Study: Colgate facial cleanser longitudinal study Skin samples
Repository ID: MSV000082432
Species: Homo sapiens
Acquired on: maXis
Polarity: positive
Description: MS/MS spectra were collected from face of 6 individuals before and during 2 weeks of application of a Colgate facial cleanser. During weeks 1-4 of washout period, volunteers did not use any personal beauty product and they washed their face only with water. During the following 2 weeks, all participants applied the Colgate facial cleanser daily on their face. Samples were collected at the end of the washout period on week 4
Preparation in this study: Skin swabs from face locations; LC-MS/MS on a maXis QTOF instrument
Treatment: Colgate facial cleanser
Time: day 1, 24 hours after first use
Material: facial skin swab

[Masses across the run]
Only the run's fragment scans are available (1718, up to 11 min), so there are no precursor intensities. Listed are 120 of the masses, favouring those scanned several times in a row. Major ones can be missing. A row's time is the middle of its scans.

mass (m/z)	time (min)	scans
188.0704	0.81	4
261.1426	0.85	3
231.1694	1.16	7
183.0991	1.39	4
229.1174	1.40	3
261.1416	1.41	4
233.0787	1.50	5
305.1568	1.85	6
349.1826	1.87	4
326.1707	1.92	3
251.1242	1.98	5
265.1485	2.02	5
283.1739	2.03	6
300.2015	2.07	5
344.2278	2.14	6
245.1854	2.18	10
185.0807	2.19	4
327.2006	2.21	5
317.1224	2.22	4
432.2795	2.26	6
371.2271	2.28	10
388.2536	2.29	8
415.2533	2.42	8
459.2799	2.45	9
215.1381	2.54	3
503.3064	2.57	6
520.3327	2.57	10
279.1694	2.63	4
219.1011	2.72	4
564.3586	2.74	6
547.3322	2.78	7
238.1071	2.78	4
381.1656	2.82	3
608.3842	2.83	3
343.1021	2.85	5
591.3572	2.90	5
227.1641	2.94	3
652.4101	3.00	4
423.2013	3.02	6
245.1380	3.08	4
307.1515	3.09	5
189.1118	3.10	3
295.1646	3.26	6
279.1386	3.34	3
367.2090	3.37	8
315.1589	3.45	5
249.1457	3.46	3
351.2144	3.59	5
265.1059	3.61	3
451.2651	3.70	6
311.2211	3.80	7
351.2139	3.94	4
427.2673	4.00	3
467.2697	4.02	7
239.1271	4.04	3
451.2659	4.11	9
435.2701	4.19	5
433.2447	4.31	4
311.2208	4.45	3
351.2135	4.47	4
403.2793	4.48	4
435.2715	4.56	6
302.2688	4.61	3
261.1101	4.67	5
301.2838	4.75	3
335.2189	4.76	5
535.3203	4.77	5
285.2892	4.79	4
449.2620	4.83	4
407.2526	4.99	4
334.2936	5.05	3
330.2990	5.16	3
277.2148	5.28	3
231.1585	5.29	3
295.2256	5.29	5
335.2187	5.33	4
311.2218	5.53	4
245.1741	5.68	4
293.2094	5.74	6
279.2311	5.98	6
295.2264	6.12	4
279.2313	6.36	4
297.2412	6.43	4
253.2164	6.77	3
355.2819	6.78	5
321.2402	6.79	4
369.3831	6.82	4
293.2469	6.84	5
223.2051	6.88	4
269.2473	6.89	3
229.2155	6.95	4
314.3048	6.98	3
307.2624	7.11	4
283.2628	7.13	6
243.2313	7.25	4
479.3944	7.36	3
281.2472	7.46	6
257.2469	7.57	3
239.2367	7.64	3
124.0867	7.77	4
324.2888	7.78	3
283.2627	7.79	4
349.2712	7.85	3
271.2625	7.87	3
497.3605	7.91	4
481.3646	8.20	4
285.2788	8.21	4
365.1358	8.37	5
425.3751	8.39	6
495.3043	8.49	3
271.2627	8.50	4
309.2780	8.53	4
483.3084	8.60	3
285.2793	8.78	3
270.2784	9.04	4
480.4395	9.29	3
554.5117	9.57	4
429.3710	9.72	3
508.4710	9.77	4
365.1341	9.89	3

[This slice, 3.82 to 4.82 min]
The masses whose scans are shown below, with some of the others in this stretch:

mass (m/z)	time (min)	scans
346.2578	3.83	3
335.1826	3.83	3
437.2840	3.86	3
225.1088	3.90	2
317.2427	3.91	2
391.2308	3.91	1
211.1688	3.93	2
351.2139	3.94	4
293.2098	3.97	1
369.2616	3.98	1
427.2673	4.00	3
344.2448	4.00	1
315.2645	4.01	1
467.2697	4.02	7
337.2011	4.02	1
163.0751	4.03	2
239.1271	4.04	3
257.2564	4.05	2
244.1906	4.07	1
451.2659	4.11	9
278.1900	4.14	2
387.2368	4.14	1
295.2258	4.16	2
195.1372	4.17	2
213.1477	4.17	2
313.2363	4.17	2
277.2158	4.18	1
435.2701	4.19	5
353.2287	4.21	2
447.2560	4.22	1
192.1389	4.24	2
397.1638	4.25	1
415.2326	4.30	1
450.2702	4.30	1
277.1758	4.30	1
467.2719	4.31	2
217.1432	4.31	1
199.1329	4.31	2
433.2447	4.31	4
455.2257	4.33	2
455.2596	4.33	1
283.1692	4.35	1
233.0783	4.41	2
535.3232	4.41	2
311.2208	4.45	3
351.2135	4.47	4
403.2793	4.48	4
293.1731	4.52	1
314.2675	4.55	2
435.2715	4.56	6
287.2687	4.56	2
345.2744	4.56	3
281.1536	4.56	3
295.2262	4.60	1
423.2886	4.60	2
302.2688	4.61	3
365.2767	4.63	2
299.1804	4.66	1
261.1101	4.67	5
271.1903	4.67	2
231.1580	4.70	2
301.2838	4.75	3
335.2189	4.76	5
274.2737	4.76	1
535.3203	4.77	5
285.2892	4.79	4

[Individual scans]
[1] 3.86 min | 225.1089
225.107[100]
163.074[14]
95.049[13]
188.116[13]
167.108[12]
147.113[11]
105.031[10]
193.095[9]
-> Tentative composition C10H18NaO4+. This scan alone may not settle the call. Estimated probability 0.81.
Annotated peaks: 95.049 C6H7O+; 105.031 C5H6NaO+ loss of C5H12O3; 225.107 C10H18NaO4+ (precursor)

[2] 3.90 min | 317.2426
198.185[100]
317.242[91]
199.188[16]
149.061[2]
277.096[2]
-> Ranked ion formulas (unconfirmed): C16H33N2O4+ 0.50.

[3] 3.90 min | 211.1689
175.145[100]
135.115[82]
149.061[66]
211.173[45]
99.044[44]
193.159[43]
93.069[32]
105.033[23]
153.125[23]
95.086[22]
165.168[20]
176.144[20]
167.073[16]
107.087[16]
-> The ion is C13H23O2+. This scan alone may not settle the call.

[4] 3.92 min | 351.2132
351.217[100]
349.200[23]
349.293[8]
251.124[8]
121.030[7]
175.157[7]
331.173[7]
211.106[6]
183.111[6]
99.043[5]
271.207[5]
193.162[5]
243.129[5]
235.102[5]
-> Tentative composition C20H31O5+. This scan alone may not settle the call.

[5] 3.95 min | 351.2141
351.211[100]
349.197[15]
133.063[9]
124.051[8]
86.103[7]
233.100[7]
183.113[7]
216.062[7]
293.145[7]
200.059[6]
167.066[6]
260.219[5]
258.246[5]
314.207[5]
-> No confident match or formula.

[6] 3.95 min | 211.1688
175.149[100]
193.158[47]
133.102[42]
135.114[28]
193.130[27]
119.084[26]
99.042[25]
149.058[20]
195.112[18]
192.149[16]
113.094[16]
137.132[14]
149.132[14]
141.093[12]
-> Likely formula C13H22O2 ([M+H]+, ion C13H23O2+). Estimated probability 0.72.
Structure candidates for C13H22O2 [M+H]+, most likely first: 0.05 Octahydro-2,5,5,8a-tetramethyl-7H-1-benzopyran-7-one, CC1CCC2C(C)(C)CC(=O)CC2(C)O1; 0.04 CCCC1(C)CCC2C(C1)OC(=O)C2C; 0.03 5-(3-hydroxybutylidene)-4,6,6-trimethylcyclohex-3-en-1-ol, CC1=CCC(O)C(C)(C)C1=CCC(C)O; 0.88 something else
Annotated peaks: 133.102 C10H13+; 137.132 C10H17+ loss of C3H6O2; 149.132 C11H17+ loss of C2H6O2; 175.149 C13H19+ loss of 2 H2O; 193.158 C13H21O+ loss of H2O

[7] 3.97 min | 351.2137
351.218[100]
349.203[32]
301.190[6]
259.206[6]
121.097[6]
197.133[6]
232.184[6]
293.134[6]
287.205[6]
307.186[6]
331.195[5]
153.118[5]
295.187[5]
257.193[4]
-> The ion is C20H31O5+. This scan alone may not settle the call.

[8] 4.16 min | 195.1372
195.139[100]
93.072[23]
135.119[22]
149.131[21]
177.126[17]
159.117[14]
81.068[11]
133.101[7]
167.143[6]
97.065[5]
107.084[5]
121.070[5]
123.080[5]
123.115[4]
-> The ion is C12H19O2+.

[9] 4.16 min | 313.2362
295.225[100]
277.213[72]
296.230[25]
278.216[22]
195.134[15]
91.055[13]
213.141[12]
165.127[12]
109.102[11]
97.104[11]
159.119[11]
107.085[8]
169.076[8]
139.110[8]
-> Tentative composition C18H33O4+. This scan alone may not settle the call.

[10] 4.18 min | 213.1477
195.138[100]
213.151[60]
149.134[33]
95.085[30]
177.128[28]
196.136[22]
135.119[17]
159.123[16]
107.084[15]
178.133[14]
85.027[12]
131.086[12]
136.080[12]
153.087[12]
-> Losses from the precursor: H2O to 195.138.

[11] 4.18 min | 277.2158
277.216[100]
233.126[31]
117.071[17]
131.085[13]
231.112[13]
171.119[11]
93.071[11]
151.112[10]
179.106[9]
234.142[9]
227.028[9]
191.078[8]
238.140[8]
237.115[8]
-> Likely formula C18H28O2 ([M+H]+, ion C18H29O2+).

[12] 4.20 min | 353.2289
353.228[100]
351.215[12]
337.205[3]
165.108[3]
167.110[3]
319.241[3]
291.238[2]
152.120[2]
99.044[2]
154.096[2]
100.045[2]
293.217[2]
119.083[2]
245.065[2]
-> Tentative composition C20H33O5+. This scan alone may not settle the call.

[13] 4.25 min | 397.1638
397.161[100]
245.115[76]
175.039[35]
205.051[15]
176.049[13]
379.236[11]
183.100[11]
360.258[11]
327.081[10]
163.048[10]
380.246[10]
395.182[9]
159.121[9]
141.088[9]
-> Tentative composition C23H25O6+.

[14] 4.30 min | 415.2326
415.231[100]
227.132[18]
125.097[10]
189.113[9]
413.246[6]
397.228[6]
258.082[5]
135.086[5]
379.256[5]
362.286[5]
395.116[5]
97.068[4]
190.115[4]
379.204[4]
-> Tentative composition C21H35O8+. May be an in-source fragment.

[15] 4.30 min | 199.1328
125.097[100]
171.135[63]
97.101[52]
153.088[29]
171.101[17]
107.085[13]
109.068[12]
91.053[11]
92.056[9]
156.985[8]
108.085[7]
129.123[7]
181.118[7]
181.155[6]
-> The ion is C11H19O3+. This scan alone may not settle the call. Estimated probability 0.98.
Annotated peaks: 91.053 C7H7+; 97.101 C7H13+ loss of C4H6O3; 107.085 C8H11+ loss of C3H8O3; 125.097 C8H13O+ loss of C3H6O2; 171.101 C9H15O3+ loss of C2H4

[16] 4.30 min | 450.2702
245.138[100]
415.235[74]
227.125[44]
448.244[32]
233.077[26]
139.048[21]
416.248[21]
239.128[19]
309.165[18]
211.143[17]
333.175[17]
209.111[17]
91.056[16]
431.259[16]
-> The ion is C21H40NO9+. Estimated probability 0.98. Likely class: Glycerolipids. This scan alone may not settle the call.
Annotated peaks: 227.125 C12H19O4+; 239.128 C13H19O4+; 245.138 C12H21O5+; 415.235 C21H35O8+ loss of H2O + NH3

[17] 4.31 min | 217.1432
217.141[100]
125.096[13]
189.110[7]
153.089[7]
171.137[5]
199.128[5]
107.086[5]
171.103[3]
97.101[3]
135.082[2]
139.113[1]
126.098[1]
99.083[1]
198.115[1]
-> [M+H]+ of C11H20O4; best candidate, uncertain: azelaic acid monoethyl ester, CCOC(=O)CCCCCCCC(=O)O. Estimated probability 0.51.
Structure candidates for C11H20O4 [M+H]+, most likely first: 0.51 azelaic acid monoethyl ester, CCOC(=O)CCCCCCCC(=O)O; 0.03 Undecanedioic acid, O=C(O)CCCCCCCCCC(=O)O; 0.46 something else
Annotated peaks: 97.101 C7H13+ loss of C4H8O4; 107.086 C8H11+; 125.096 C8H13O+ loss of C3H8O3; 153.089 C9H13O2+; 171.137 C10H19O2+ loss of CH2O2; 189.110 C9H17O4+ loss of C2H4; 217.141 C11H21O4+ (precursor)

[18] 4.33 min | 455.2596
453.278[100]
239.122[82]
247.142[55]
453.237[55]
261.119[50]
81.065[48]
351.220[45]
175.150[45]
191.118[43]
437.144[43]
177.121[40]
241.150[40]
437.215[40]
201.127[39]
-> Elutes with scan 17, and together they fit one molecule, C11H20O4, as [M+H]+ there and [2M+Na]+ here. So this ion is probably C22H40NaO8+.

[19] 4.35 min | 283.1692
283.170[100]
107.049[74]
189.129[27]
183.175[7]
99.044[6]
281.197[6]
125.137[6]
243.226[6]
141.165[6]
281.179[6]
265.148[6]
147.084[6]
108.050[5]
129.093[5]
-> Likely formula C19H22O2 ([M+H]+, ion C19H23O2+). Estimated probability 0.81.
Annotated peaks: 99.044 C5H7O2+ loss of C14H16; 107.049 C7H7O+ loss of C12H16O; 283.170 C19H23O2+ (precursor)

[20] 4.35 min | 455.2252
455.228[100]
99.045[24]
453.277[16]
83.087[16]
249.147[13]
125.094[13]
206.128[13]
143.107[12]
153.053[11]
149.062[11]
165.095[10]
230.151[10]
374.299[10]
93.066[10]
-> Tentative composition C21H36NaO9+. Another ion of the same compound would help confirm this.

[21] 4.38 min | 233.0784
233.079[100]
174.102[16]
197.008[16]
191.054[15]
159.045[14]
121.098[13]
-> Tentative composition C11H14NaO4+. This scan alone may not settle the call.

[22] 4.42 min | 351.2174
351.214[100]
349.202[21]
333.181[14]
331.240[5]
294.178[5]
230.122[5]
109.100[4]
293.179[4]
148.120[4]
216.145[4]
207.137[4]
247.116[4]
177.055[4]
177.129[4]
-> Tentative composition C20H31O5+. This scan alone may not settle the call.

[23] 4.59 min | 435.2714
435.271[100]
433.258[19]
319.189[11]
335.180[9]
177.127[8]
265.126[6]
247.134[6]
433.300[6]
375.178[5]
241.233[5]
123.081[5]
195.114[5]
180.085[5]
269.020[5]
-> Tentative composition C25H39O6+. This scan alone may not settle the call.

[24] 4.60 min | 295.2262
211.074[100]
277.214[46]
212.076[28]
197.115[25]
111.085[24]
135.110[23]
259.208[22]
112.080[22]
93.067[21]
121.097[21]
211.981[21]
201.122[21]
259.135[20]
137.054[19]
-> The ion is C18H31O3+. Much of the strong signal is not assigned to this ion.

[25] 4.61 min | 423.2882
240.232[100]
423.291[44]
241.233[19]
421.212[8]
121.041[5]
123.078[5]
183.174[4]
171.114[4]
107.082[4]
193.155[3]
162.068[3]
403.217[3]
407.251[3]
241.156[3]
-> [M+H]+ of C20H42N2O5S; probably CCCCCCCCCCCC(=O)NCCC[N+](C)(C)CC(O)CS(=O)(=O)[O-] or a near isomer. Estimated probability 0.75. Likely class: Fatty Acyls.
Annotated peaks: 121.041 C3H9N2OS+; 240.232 C15H30NO+ loss of C5H13NO4S; 423.291 C20H43N2O5S+ (precursor)

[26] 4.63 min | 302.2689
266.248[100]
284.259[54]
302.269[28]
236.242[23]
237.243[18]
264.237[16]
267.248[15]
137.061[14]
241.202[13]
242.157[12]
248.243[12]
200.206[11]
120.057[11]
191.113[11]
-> Tentative composition C17H36NO3+. This scan alone may not settle the call. Estimated probability 0.84.
Annotated peaks: 266.248 C17H32NO+ loss of 2 H2O; 284.259 C17H34NO2+ loss of H2O; 302.269 C17H36NO3+ (precursor)

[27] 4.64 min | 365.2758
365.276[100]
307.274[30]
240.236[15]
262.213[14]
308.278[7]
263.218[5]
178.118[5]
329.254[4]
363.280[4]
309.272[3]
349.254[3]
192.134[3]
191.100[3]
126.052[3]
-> [M+Na]+ of C19H38N2O3; a weak lead is Lauramidopropyl betaine, CCCCCCCCCCCC(=O)NCCC[N+](C)(C)CC(=O)[O-] or something close to it. Estimated probability 0.61.
Annotated peaks: 126.052 C4H9NNaO2+; 192.134 C10H19NNaO+ loss of C9H19NO2; 262.213 C15H29NNaO+ loss of C4H9NO2; 307.274 C19H35N2O+; 365.276 C19H38N2NaO3+ (precursor)

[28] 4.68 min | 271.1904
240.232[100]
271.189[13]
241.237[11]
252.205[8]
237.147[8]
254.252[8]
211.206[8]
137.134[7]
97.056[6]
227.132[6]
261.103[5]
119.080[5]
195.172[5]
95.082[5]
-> Tentative composition C15H27O4+. This scan alone may not settle the call. Much of the strong signal is not assigned to this ion.

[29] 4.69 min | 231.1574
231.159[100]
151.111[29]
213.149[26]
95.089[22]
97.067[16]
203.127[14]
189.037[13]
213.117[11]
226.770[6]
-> Tentative composition C12H23O4+. Estimated probability 0.51.
Structure candidates for C12H22O4 [M+H]+, most likely first: 0.10 2-hydroxyethyl 3-formyl-2,5-dimethylheptanoate, CCC(C)CC(C=O)C(C)C(=O)OCCO; 0.90 something else
Annotated peaks: 151.111 C10H15O+; 203.127 C10H19O4+ loss of C2H4; 213.149 C12H21O3+ loss of H2O; 231.159 C12H23O4+ (precursor)

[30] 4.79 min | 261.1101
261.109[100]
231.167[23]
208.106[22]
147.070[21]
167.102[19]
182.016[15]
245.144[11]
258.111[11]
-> Tentative composition C15H17O4+. This scan alone may not settle the call.

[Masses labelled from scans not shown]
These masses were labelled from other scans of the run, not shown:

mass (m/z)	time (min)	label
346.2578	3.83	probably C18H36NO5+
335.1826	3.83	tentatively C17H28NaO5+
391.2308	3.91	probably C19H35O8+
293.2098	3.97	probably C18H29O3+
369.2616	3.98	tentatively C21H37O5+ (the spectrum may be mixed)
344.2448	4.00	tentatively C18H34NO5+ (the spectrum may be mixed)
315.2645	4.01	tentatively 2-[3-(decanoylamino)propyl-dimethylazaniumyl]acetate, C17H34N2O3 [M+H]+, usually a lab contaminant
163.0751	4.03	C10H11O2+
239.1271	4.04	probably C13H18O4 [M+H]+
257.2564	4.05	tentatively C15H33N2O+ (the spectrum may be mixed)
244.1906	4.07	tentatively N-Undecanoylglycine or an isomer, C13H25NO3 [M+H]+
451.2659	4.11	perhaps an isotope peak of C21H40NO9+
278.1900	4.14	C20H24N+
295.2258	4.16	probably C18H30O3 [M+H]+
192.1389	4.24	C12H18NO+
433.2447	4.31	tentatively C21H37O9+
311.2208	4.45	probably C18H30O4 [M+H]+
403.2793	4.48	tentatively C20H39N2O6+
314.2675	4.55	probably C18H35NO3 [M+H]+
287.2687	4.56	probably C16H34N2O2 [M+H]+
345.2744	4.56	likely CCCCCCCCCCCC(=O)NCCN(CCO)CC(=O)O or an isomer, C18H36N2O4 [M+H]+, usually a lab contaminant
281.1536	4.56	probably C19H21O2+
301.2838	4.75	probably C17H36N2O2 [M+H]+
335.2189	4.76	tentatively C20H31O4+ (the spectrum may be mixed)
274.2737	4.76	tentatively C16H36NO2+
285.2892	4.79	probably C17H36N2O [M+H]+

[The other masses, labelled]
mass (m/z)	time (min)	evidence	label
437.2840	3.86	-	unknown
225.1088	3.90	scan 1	tentatively C10H18NaO4+
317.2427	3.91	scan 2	unknown
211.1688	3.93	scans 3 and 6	probably C13H22O2 [M+H]+
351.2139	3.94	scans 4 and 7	tentatively C20H31O5+
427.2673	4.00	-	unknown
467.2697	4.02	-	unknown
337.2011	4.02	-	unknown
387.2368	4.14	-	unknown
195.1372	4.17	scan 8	probably C12H19O2+
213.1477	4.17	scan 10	unknown
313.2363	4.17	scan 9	tentatively C18H33O4+
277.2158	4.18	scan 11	probably C18H28O2 [M+H]+
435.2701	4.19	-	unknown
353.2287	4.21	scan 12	tentatively C20H33O5+
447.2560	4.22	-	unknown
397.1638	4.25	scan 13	tentatively C23H25O6+
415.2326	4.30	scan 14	tentatively C21H35O8+
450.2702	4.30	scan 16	probably C21H40NO9+
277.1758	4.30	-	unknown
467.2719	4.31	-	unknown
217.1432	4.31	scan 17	tentatively azelaic acid monoethyl ester, C11H20O4 [M+H]+
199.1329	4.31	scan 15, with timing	probably [M+H-H2O]+ of the molecule that gives 217.1432 (tentatively azelaic acid monoethyl ester)
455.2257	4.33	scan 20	tentatively C21H36NaO9+
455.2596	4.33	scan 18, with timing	probably [2M+Na]+ of the molecule that gives 217.1432 (tentatively azelaic acid monoethyl ester)
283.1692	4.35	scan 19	probably C19H22O2 [M+H]+
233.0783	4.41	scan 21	tentatively C11H14NaO4+
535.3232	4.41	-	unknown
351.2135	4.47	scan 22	tentatively C20H31O5+
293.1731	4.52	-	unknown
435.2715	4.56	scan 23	tentatively C25H39O6+
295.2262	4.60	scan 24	probably C18H31O3+ (the spectrum may be mixed)
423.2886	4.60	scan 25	likely CCCCCCCCCCCC(=O)NCCC[N+](C)(C)CC(O)CS(=O)(=O)[O-] or an isomer, C20H42N2O5S [M+H]+, usually a lab contaminant
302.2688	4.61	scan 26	tentatively C17H36NO3+
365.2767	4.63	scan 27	tentatively Lauramidopropyl betaine or an isomer, C19H38N2O3 [M+Na]+, usually a lab contaminant
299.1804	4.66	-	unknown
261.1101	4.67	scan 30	tentatively C15H17O4+
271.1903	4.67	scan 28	tentatively C15H27O4+ (the spectrum may be mixed)
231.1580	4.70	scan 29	tentatively C12H23O4+
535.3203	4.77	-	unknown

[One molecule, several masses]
- At 4.31 min, 3 masses probably come from one molecule, tentatively azelaic acid monoethyl ester (C11H20O4): 217.1432 [M+H]+, 199.1329 [M+H-H2O]+ and 455.2596 [2M+Na]+.